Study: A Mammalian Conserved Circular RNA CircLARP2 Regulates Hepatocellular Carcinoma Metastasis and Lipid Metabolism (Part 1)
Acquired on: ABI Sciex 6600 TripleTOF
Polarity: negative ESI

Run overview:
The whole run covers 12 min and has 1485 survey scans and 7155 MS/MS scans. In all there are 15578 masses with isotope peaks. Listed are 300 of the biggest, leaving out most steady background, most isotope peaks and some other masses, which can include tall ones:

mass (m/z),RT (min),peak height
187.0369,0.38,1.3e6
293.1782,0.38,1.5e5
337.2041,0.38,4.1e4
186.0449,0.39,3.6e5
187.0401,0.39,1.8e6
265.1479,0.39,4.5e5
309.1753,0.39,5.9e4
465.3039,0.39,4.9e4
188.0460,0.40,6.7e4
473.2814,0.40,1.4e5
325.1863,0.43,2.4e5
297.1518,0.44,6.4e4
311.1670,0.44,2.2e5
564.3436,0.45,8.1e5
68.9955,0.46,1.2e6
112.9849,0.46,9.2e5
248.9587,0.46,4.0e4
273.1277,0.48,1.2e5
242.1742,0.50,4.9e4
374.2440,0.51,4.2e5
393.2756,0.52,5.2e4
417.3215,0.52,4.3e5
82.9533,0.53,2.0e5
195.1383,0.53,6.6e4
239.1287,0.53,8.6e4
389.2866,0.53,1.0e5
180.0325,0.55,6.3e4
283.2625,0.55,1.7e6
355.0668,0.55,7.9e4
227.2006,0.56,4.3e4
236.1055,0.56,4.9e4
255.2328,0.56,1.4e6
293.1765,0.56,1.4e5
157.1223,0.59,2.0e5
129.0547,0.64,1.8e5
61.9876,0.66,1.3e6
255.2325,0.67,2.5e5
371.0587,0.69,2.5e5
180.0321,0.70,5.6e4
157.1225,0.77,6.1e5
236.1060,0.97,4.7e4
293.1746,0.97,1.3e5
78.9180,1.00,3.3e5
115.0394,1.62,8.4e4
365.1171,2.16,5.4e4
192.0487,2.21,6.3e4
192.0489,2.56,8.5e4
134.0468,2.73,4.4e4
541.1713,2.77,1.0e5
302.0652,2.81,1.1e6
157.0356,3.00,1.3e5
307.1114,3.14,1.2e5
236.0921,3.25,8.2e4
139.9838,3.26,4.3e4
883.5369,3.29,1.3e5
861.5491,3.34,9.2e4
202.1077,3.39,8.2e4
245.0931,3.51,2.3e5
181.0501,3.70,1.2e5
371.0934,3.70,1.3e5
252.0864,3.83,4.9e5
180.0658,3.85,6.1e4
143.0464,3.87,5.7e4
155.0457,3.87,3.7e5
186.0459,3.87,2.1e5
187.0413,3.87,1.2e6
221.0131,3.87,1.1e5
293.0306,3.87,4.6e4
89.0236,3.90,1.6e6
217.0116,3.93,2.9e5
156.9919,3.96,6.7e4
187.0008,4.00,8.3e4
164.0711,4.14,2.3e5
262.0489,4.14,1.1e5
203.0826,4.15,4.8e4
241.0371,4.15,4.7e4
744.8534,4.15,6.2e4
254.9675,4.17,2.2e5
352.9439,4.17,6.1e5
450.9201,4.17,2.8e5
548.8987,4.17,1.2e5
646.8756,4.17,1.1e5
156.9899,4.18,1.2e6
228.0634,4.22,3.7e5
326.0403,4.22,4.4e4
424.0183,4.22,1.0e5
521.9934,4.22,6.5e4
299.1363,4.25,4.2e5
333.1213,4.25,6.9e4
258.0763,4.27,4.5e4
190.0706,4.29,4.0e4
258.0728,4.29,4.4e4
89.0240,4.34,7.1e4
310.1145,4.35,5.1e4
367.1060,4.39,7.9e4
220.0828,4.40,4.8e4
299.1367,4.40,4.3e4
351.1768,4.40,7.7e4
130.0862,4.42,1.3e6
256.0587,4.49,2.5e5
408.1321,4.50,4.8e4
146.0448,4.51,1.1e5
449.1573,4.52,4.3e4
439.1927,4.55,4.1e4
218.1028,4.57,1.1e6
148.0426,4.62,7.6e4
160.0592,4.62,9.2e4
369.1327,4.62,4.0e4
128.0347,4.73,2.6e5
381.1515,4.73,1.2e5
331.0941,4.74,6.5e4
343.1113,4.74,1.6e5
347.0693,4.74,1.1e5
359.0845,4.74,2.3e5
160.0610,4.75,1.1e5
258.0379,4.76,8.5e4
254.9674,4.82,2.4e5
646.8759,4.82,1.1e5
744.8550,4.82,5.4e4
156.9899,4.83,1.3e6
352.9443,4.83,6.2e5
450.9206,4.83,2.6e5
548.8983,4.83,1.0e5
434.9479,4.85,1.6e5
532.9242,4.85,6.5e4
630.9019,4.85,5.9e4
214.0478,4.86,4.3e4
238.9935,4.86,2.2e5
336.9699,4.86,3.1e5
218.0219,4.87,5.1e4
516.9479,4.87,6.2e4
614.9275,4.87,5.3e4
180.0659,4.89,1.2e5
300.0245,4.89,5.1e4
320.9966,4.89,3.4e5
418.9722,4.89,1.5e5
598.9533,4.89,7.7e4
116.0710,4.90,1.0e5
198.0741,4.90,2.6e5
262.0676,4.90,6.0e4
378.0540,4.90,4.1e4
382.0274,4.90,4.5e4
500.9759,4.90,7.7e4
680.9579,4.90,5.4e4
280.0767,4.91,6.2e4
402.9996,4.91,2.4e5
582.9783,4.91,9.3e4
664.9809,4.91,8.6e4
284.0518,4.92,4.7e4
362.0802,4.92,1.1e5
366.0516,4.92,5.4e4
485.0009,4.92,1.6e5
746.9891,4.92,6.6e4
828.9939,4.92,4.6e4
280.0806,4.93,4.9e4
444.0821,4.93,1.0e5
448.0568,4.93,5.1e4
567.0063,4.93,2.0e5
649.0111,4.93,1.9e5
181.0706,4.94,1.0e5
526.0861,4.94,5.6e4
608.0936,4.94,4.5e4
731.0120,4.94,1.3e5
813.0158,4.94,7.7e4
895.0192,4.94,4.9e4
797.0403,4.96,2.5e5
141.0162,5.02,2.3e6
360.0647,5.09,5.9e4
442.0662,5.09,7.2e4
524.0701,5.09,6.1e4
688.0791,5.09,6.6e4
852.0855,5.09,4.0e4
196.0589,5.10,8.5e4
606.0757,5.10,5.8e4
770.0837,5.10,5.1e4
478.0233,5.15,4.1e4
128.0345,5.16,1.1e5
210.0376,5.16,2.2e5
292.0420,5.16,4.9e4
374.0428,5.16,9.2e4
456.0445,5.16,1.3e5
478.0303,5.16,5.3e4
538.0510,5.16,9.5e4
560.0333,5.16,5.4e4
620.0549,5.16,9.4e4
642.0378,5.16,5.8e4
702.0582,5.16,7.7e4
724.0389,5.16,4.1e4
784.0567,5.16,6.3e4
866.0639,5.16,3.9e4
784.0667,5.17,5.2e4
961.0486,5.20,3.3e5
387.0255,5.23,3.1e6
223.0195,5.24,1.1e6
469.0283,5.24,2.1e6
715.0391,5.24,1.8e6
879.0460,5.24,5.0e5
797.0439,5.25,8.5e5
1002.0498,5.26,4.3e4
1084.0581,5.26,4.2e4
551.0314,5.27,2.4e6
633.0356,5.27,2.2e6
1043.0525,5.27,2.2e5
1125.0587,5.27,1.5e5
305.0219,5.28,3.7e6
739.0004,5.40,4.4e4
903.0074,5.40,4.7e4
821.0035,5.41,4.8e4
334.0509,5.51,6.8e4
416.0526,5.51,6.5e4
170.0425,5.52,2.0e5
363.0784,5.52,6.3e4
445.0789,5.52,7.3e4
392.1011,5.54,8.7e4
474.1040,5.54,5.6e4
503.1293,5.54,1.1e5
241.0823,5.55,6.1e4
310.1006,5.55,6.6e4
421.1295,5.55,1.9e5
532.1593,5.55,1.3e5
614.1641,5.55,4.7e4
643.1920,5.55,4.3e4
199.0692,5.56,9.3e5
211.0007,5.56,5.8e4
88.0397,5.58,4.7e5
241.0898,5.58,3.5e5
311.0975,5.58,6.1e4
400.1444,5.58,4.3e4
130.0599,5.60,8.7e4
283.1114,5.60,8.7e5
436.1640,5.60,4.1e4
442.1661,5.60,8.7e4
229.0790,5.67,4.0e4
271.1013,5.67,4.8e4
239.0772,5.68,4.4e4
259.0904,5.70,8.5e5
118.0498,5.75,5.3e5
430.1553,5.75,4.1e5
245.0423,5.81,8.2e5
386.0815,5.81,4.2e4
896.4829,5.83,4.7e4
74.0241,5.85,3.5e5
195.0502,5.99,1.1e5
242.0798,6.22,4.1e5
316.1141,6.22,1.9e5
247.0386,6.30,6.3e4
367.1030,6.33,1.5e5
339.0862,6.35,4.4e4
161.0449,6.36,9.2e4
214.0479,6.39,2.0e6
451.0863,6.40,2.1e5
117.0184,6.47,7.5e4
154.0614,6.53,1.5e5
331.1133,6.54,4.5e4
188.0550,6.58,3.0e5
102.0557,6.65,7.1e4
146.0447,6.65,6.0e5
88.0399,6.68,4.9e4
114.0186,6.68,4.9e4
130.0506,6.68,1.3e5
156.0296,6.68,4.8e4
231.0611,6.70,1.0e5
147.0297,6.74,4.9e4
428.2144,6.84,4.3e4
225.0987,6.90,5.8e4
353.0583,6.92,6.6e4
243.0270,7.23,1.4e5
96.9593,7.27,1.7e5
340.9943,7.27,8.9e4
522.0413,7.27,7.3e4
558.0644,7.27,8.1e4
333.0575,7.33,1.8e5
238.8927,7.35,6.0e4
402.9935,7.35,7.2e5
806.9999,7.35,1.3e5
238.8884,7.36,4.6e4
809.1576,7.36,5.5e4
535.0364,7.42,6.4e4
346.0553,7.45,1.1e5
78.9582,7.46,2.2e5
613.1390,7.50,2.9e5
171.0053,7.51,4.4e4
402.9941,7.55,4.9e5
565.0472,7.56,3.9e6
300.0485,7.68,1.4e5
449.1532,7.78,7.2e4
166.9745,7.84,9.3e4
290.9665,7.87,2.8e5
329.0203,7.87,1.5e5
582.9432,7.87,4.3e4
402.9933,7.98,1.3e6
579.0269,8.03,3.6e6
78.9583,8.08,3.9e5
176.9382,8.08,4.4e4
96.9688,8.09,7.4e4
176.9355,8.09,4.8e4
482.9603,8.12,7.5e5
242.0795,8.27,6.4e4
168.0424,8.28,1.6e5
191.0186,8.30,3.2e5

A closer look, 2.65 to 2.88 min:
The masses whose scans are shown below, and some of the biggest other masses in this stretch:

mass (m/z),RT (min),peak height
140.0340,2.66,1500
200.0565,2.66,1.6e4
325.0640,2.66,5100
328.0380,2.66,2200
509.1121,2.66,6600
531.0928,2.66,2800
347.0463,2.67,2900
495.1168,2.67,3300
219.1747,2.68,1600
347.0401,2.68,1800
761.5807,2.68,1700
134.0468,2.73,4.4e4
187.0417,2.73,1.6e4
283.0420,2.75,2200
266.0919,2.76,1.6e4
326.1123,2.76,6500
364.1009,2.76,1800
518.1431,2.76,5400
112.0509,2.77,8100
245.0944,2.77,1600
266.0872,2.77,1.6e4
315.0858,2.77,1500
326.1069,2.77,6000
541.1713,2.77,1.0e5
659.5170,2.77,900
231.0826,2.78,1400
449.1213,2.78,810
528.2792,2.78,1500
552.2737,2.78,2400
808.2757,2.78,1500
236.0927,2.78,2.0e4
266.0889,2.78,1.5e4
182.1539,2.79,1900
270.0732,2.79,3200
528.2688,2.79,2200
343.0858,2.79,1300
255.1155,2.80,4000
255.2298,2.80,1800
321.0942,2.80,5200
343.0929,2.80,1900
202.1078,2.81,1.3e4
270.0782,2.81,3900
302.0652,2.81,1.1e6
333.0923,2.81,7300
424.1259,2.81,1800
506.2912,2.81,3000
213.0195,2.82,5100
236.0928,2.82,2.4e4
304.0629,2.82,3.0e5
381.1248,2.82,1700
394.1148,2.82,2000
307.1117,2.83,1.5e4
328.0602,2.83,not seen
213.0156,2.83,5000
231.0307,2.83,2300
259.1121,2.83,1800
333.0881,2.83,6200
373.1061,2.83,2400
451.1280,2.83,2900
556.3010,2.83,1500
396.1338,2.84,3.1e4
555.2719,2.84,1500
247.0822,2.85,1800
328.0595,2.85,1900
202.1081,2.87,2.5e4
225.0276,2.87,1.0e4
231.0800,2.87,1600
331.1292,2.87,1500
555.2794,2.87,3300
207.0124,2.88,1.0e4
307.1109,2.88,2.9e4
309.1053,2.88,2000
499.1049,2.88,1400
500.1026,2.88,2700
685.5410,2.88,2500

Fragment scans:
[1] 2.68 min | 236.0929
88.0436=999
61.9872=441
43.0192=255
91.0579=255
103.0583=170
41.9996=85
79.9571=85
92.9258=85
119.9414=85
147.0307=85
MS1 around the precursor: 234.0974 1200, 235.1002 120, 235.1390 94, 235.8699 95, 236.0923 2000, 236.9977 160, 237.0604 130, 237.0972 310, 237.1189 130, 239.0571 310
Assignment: Ion formula C12H14NO4-; adduct and structure open. A better scan would help confirm this. Some main peaks are unassigned, so the spectrum may be mixed.

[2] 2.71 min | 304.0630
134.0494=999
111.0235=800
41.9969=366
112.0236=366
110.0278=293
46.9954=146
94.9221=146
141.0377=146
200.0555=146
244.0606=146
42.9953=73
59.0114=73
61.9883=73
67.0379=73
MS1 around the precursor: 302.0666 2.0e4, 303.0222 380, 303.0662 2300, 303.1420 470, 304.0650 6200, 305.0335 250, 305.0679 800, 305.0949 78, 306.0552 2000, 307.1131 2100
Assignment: [M+Cl]- of C10H13N5O4, probably Adenosine, Nc1ncnc2c1ncn2C1OC(CO)C(O)C1O. The selected precursor is its M+2 isotope peak. Confidence 0.71.

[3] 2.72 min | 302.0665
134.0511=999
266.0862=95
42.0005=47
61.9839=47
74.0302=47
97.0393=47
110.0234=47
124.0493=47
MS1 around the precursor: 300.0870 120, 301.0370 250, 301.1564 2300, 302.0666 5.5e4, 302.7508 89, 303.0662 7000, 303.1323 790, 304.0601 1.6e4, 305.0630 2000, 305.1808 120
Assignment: Tentatively Adenosine, Nc1ncnc2c1ncn2C1OC(CO)C(O)C1O (C10H13N5O4, [M+Cl]-). Confidence 0.61.
Candidates for C10H13N5O4 [M+Cl]-, with the chance of each: Adenosine, Nc1ncnc2c1ncn2C1OC(CO)C(O)C1O, p=0.61; something else, p=0.39

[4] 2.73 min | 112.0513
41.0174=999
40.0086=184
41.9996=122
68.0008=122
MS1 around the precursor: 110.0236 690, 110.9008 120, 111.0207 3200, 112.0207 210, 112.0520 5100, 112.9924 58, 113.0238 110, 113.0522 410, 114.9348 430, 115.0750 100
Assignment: Ion formula C4H6N3O-; adduct and structure open. A better scan would help confirm this. Some main peaks are unassigned, so the spectrum may be mixed.

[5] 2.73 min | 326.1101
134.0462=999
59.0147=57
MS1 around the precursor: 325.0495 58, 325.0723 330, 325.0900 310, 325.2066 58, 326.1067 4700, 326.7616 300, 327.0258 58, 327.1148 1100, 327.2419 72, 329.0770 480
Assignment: [M+CH3COO]- of C10H13N5O4, probably Adenosine, Nc1ncnc2c1ncn2C1OC(CO)C(O)C1O. Confidence 0.72. Class: Purine nucleosides.
Candidates for C10H13N5O4 [M+CH3COO]-, with the chance of each: Adenosine, Nc1ncnc2c1ncn2C1OC(CO)C(O)C1O, p=0.72; something else, p=0.28

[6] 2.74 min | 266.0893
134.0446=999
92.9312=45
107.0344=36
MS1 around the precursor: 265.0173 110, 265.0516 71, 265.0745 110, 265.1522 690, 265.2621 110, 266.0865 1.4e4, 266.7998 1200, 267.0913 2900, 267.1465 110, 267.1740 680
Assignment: Elutes with scan 5, and together they fit one molecule, C10H13N5O4, as [M+CH3COO]- there and [M-H]- here. So this ion is probably C10H12N5O4-.
Candidates for C10H13N5O4 [M-H]-, with the chance of each: Adenosine, Nc1ncnc2c1ncn2C1OC(CO)C(O)C1O, p=0.14; 2-(hydroxymethyl)-5-(2-imino-1H-purin-9-yl)oxolane-3,4-diol, N=c1nc2c(c[nH]1)ncn2C1OC(CO)C(O)C1O, p=0.05; Nc1nncc2c1ncn2C1OC(CO)C(O)C1O, p=0.04; something else, p=0.77

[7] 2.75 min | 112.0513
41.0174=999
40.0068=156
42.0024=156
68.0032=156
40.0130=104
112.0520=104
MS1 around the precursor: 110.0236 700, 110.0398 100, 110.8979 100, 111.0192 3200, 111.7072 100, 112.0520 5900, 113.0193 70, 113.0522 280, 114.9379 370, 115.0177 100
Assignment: Ion formula C4H6N3O-; adduct and structure open. A better scan would help confirm this. Some main peaks are unassigned, so the spectrum may be mixed.

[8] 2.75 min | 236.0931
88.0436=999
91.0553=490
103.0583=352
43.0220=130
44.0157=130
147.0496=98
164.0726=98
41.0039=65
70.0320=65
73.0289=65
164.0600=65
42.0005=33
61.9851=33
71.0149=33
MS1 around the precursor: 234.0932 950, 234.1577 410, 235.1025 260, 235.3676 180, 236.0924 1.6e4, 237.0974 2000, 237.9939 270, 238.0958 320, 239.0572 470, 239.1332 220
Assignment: Ion formula C12H14NO4-; adduct and structure open. A better scan would help confirm this. Some main peaks are unassigned, so the spectrum may be mixed.

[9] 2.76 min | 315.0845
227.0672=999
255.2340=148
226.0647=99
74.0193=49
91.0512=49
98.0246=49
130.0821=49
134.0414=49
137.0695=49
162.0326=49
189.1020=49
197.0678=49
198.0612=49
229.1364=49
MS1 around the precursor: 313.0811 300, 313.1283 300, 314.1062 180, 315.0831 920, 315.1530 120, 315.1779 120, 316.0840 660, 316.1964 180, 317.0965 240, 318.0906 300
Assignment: Tentative composition C17H15O6-. A better scan would help confirm this. Some main peaks are unassigned, so the spectrum may be mixed.

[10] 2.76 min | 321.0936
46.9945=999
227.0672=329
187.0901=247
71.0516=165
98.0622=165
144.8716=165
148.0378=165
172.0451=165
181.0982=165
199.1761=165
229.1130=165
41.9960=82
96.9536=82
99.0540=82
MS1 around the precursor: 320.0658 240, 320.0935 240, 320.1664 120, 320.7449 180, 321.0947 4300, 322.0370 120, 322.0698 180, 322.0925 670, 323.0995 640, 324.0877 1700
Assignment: Ion formula C12H21N2O4S2-; adduct and structure open. A better scan would help confirm this.

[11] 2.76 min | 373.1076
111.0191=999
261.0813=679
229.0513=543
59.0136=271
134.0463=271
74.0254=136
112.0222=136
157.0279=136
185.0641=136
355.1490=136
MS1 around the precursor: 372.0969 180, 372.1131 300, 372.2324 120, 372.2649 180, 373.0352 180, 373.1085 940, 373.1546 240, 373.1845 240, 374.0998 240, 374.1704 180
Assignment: Ranked ion formulas (unconfirmed): C15H21N2O7S- 0.38. Low-mass fragments fit 111.0191 C4H3N2O2-, 74.0254 C2H4NO2-, 59.0136 C2H3O2-.

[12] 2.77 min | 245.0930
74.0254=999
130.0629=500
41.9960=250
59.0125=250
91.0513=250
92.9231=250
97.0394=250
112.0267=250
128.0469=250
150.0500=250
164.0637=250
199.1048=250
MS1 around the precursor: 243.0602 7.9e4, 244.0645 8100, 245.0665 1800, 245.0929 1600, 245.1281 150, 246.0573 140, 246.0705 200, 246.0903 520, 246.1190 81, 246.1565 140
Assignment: Ion C13H13N2O3-, likely [M-H]- of C13H14N2O3; structure open. The spectrum may be mixed.

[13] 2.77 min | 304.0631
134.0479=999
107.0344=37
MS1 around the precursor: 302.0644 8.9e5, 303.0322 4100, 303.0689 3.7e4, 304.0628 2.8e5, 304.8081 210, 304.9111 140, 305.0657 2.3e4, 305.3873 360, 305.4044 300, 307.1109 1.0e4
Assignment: [M+Cl]- of C10H13N5O4, probably Adenosine, Nc1ncnc2c1ncn2C1OC(CO)C(O)C1O. The selected precursor is its M+2 isotope peak. Confidence 0.75.

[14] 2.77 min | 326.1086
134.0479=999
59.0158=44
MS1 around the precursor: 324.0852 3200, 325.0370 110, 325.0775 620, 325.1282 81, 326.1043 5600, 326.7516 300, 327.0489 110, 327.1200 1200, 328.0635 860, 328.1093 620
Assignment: [M+CH3COO]- of C10H13N5O4, probably Adenosine, Nc1ncnc2c1ncn2C1OC(CO)C(O)C1O. Confidence 0.72. Class: Purine nucleosides.
Candidates for C10H13N5O4 [M+CH3COO]-, with the chance of each: Adenosine, Nc1ncnc2c1ncn2C1OC(CO)C(O)C1O, p=0.72; something else, p=0.28

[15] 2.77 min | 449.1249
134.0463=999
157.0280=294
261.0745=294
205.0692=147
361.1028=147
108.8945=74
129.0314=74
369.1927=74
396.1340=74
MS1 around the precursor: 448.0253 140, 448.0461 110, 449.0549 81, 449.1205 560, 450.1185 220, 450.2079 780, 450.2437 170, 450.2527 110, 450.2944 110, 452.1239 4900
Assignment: Unassigned.

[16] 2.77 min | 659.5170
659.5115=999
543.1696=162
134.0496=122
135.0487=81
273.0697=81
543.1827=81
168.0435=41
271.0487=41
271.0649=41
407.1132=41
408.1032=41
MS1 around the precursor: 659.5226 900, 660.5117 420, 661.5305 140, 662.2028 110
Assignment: Tentative composition C36H72N2O6P-. A better scan would help confirm this.

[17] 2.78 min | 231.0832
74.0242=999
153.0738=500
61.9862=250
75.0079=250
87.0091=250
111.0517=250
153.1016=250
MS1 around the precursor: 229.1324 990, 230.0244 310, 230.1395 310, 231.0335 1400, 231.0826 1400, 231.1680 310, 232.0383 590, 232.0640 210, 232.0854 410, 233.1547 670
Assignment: Low-mass fragments fit 87.0091 C3H3O3-, 75.0079 C2H3O3-. The spectrum may be mixed.

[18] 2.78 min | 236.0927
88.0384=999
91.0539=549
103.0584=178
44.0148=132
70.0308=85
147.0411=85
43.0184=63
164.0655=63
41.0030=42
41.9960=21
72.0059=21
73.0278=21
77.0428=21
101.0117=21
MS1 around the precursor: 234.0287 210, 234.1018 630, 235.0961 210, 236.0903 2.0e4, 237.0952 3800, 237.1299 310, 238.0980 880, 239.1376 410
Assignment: Ion formula C12H14NO4-; adduct and structure open. A better scan would help confirm this. Some main peaks are unassigned, so the spectrum may be mixed.

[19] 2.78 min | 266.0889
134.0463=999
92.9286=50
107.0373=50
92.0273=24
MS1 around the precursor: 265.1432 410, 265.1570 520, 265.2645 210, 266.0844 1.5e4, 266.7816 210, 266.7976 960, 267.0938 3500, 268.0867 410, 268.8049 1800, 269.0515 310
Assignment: [M-H]- of C10H13N5O4, probably Adenosine, Nc1ncnc2c1ncn2C1OC(CO)C(O)C1O. Confidence 0.78.
Candidates for C10H13N5O4 [M-H]-, with the chance of each: Adenosine, Nc1ncnc2c1ncn2C1OC(CO)C(O)C1O, p=0.78; something else, p=0.22

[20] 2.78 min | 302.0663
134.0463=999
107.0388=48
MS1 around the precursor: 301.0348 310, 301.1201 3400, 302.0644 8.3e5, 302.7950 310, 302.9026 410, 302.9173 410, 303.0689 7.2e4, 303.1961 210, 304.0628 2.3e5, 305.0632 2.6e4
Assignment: [M+Cl]- of C10H13N5O4, probably Adenosine, Nc1ncnc2c1ncn2C1OC(CO)C(O)C1O. Confidence 0.82.
Candidates for C10H13N5O4 [M+Cl]-, with the chance of each: Adenosine, Nc1ncnc2c1ncn2C1OC(CO)C(O)C1O, p=0.82; something else, p=0.18

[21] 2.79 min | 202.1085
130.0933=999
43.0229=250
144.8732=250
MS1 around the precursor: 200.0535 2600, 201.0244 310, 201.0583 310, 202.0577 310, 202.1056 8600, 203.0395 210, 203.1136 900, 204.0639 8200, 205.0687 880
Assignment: Tentative composition C9H16NO4-. Some main peaks are unassigned, so the spectrum may be mixed.

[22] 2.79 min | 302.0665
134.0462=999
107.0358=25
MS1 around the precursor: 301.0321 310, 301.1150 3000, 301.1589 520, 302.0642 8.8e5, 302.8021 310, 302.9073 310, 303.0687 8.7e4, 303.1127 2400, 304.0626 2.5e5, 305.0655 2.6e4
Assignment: [M+Cl]- of C10H13N5O4; probably Adenosine, Nc1ncnc2c1ncn2C1OC(CO)C(O)C1O or a near isomer. Confidence 0.78.
Candidates for C10H13N5O4 [M+Cl]-, with the chance of each: Adenosine, Nc1ncnc2c1ncn2C1OC(CO)C(O)C1O, p=0.22; 2-(hydroxymethyl)-5-(2-imino-1H-purin-9-yl)oxolane-3,4-diol, N=c1nc2c(c[nH]1)ncn2C1OC(CO)C(O)C1O, p=0.04; something else, p=0.74

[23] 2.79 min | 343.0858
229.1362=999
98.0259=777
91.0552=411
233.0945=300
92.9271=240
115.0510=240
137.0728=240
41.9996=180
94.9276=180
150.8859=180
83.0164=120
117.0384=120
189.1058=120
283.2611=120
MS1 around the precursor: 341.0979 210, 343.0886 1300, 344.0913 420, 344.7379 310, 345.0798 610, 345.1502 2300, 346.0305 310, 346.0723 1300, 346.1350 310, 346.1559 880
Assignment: Low-mass fragments fit 115.0510 C4H7N2O2-, 91.0552 C7H7-.

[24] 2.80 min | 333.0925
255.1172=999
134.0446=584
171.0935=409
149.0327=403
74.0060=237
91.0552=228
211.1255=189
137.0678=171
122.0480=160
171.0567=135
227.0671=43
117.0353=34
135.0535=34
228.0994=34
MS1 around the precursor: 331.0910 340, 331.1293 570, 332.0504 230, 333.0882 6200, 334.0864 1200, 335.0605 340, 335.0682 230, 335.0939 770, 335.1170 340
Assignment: Ion C16H17N2O4S-, likely [M-H]- of C16H18N2O4S; structure open.

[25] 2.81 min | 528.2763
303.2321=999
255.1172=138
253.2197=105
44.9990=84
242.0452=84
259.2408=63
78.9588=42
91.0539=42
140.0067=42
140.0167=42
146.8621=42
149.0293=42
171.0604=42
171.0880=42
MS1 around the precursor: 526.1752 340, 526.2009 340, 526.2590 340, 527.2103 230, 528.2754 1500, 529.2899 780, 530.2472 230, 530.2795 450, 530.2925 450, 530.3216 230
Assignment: Tentative composition C26H43NO8P-. A better scan would help confirm this. Confidence 0.71.
Candidates for C26H44NO8P [M-H]-, with the chance of each: CCCCCC=CCC=CCC=CCC=CCCCC(=O)OC(COC=O)COP(=O)(O)OCCN (in silico), p=0.08; CCCCCC=CCC=CCC=CCC=CCCCC(=O)OCC(COP(=O)(O)OCCN)OC=O (in silico), p=0.04; something else, p=0.88

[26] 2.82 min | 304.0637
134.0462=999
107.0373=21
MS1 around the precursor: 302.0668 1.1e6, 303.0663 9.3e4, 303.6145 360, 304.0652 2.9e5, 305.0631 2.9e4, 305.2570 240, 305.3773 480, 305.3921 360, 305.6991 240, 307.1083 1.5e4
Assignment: Tentative composition C10H13ClN5O4-. The selected precursor is its M+2 isotope peak. Confidence 0.52.

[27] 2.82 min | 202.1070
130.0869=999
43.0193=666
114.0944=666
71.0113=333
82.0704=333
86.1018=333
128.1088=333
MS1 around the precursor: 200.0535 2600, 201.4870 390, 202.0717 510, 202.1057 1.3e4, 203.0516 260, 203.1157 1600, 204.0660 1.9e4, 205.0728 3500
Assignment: Tentative composition C9H16NO4-. Confidence 0.51.
Candidates for C9H17NO4 [M-H]-, with the chance of each: N-Lactoyl-leucine (N-Lac-Leu), CC(C)CC(NC(=O)C(C)O)C(=O)O, p=0.20; something else, p=0.80

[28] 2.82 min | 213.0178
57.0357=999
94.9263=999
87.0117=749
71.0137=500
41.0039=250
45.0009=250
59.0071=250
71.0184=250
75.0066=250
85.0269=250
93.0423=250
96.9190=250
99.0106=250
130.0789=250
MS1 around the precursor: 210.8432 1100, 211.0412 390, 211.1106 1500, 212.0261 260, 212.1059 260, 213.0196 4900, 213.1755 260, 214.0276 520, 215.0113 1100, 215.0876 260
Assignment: Low-mass fragments fit 71.0137 C3H3O2-, 41.0039 C2HO-.

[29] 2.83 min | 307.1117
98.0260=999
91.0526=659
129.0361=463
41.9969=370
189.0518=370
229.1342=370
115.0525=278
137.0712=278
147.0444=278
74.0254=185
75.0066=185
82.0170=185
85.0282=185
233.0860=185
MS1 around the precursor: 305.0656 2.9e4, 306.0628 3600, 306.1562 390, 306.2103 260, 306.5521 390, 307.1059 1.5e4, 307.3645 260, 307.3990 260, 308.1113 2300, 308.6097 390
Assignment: Tentative composition C15H19N2O3S-. A better scan would help confirm this.

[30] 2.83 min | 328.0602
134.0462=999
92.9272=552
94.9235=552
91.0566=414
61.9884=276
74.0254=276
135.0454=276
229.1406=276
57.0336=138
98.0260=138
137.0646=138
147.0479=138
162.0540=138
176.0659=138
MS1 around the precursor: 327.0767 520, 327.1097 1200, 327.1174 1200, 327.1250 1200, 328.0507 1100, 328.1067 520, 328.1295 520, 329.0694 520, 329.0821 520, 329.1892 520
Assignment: Low-mass fragments fit 74.0254 C2H4NO2-, 57.0336 C3H5O-.

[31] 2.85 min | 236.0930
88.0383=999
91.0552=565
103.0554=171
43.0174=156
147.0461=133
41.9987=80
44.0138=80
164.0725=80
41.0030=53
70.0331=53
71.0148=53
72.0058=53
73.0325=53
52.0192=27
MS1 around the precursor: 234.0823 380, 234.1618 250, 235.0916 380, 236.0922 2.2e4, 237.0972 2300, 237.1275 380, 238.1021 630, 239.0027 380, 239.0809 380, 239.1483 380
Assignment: Ion formula C12H14NO4-; adduct and structure open. A better scan would help confirm this. Some main peaks are unassigned, so the spectrum may be mixed.

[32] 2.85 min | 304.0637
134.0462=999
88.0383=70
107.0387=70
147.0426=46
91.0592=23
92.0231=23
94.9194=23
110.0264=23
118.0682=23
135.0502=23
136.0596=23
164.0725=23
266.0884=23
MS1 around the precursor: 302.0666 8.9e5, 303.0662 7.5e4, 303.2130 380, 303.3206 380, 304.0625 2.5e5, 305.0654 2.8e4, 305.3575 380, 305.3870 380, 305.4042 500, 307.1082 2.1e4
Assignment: Tentatively Adenosine, Nc1ncnc2c1ncn2C1OC(CO)C(O)C1O or a related isomer (C10H13N5O4, [M+Cl]-). The selected precursor is its M+2 isotope peak. Confidence 0.53.

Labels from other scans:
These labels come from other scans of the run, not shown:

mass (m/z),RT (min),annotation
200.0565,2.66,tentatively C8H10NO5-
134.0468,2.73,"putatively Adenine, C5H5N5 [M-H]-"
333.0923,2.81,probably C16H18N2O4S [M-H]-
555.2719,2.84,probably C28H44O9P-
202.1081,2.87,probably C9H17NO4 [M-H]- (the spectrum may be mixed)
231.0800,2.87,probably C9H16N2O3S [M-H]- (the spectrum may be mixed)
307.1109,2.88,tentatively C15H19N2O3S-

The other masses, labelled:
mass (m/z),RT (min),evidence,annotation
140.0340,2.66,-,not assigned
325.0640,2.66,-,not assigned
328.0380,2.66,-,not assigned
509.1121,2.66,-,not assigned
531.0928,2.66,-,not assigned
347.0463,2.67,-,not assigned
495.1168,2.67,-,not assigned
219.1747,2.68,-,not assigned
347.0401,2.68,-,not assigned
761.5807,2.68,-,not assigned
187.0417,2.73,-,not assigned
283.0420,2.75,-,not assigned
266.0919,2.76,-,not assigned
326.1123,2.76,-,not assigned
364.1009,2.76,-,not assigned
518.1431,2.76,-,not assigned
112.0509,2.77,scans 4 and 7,probably C4H6N3O- (the spectrum may be mixed)
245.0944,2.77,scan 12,probably C13H14N2O3 [M-H]- (the spectrum may be mixed)
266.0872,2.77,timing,probably [M-H]- of the molecule that gives 302.0652 (likely Adenosine)
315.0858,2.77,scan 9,tentatively C17H15O6- (the spectrum may be mixed)
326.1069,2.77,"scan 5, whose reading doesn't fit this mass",not assigned
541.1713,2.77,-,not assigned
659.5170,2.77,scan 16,tentatively C36H72N2O6P-
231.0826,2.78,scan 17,not assigned
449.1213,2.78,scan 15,not assigned
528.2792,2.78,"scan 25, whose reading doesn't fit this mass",not assigned
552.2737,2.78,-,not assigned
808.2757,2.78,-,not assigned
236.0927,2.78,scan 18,probably C12H14NO4- (the spectrum may be mixed)
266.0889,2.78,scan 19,"likely Adenosine, C10H13N5O4 [M-H]-"
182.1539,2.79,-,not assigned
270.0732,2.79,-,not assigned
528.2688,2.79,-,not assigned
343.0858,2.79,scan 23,not assigned
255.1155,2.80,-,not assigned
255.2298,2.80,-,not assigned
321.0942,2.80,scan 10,probably C12H21N2O4S2-
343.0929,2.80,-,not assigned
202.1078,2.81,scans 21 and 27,tentatively C9H16NO4- (the spectrum may be mixed)
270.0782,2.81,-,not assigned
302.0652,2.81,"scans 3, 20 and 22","likely Adenosine, C10H13N5O4 [M+Cl]-"
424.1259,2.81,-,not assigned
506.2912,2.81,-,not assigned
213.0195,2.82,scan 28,not assigned
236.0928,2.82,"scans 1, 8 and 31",probably C12H14NO4- (the spectrum may be mixed)
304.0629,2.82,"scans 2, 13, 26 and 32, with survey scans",probably an isotope peak of 302.0652
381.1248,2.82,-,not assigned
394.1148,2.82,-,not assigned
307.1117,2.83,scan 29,tentatively C15H19N2O3S-
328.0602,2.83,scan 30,not assigned
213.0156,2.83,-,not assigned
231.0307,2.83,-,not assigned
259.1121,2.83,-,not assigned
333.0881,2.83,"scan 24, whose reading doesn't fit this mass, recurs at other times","not assigned (perhaps background, or a peak's tail)"
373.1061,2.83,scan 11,not assigned
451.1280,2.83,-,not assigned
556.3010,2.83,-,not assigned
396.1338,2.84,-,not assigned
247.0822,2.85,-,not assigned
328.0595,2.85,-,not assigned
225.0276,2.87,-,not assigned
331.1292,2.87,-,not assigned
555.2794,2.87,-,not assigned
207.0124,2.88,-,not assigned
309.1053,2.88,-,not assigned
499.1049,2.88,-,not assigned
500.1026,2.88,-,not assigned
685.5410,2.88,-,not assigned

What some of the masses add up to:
- At 2.81 min, 2 masses probably come from one molecule, likely Adenosine (C10H13N5O4): 302.0652 [M+Cl]- and 266.0872 [M-H]-.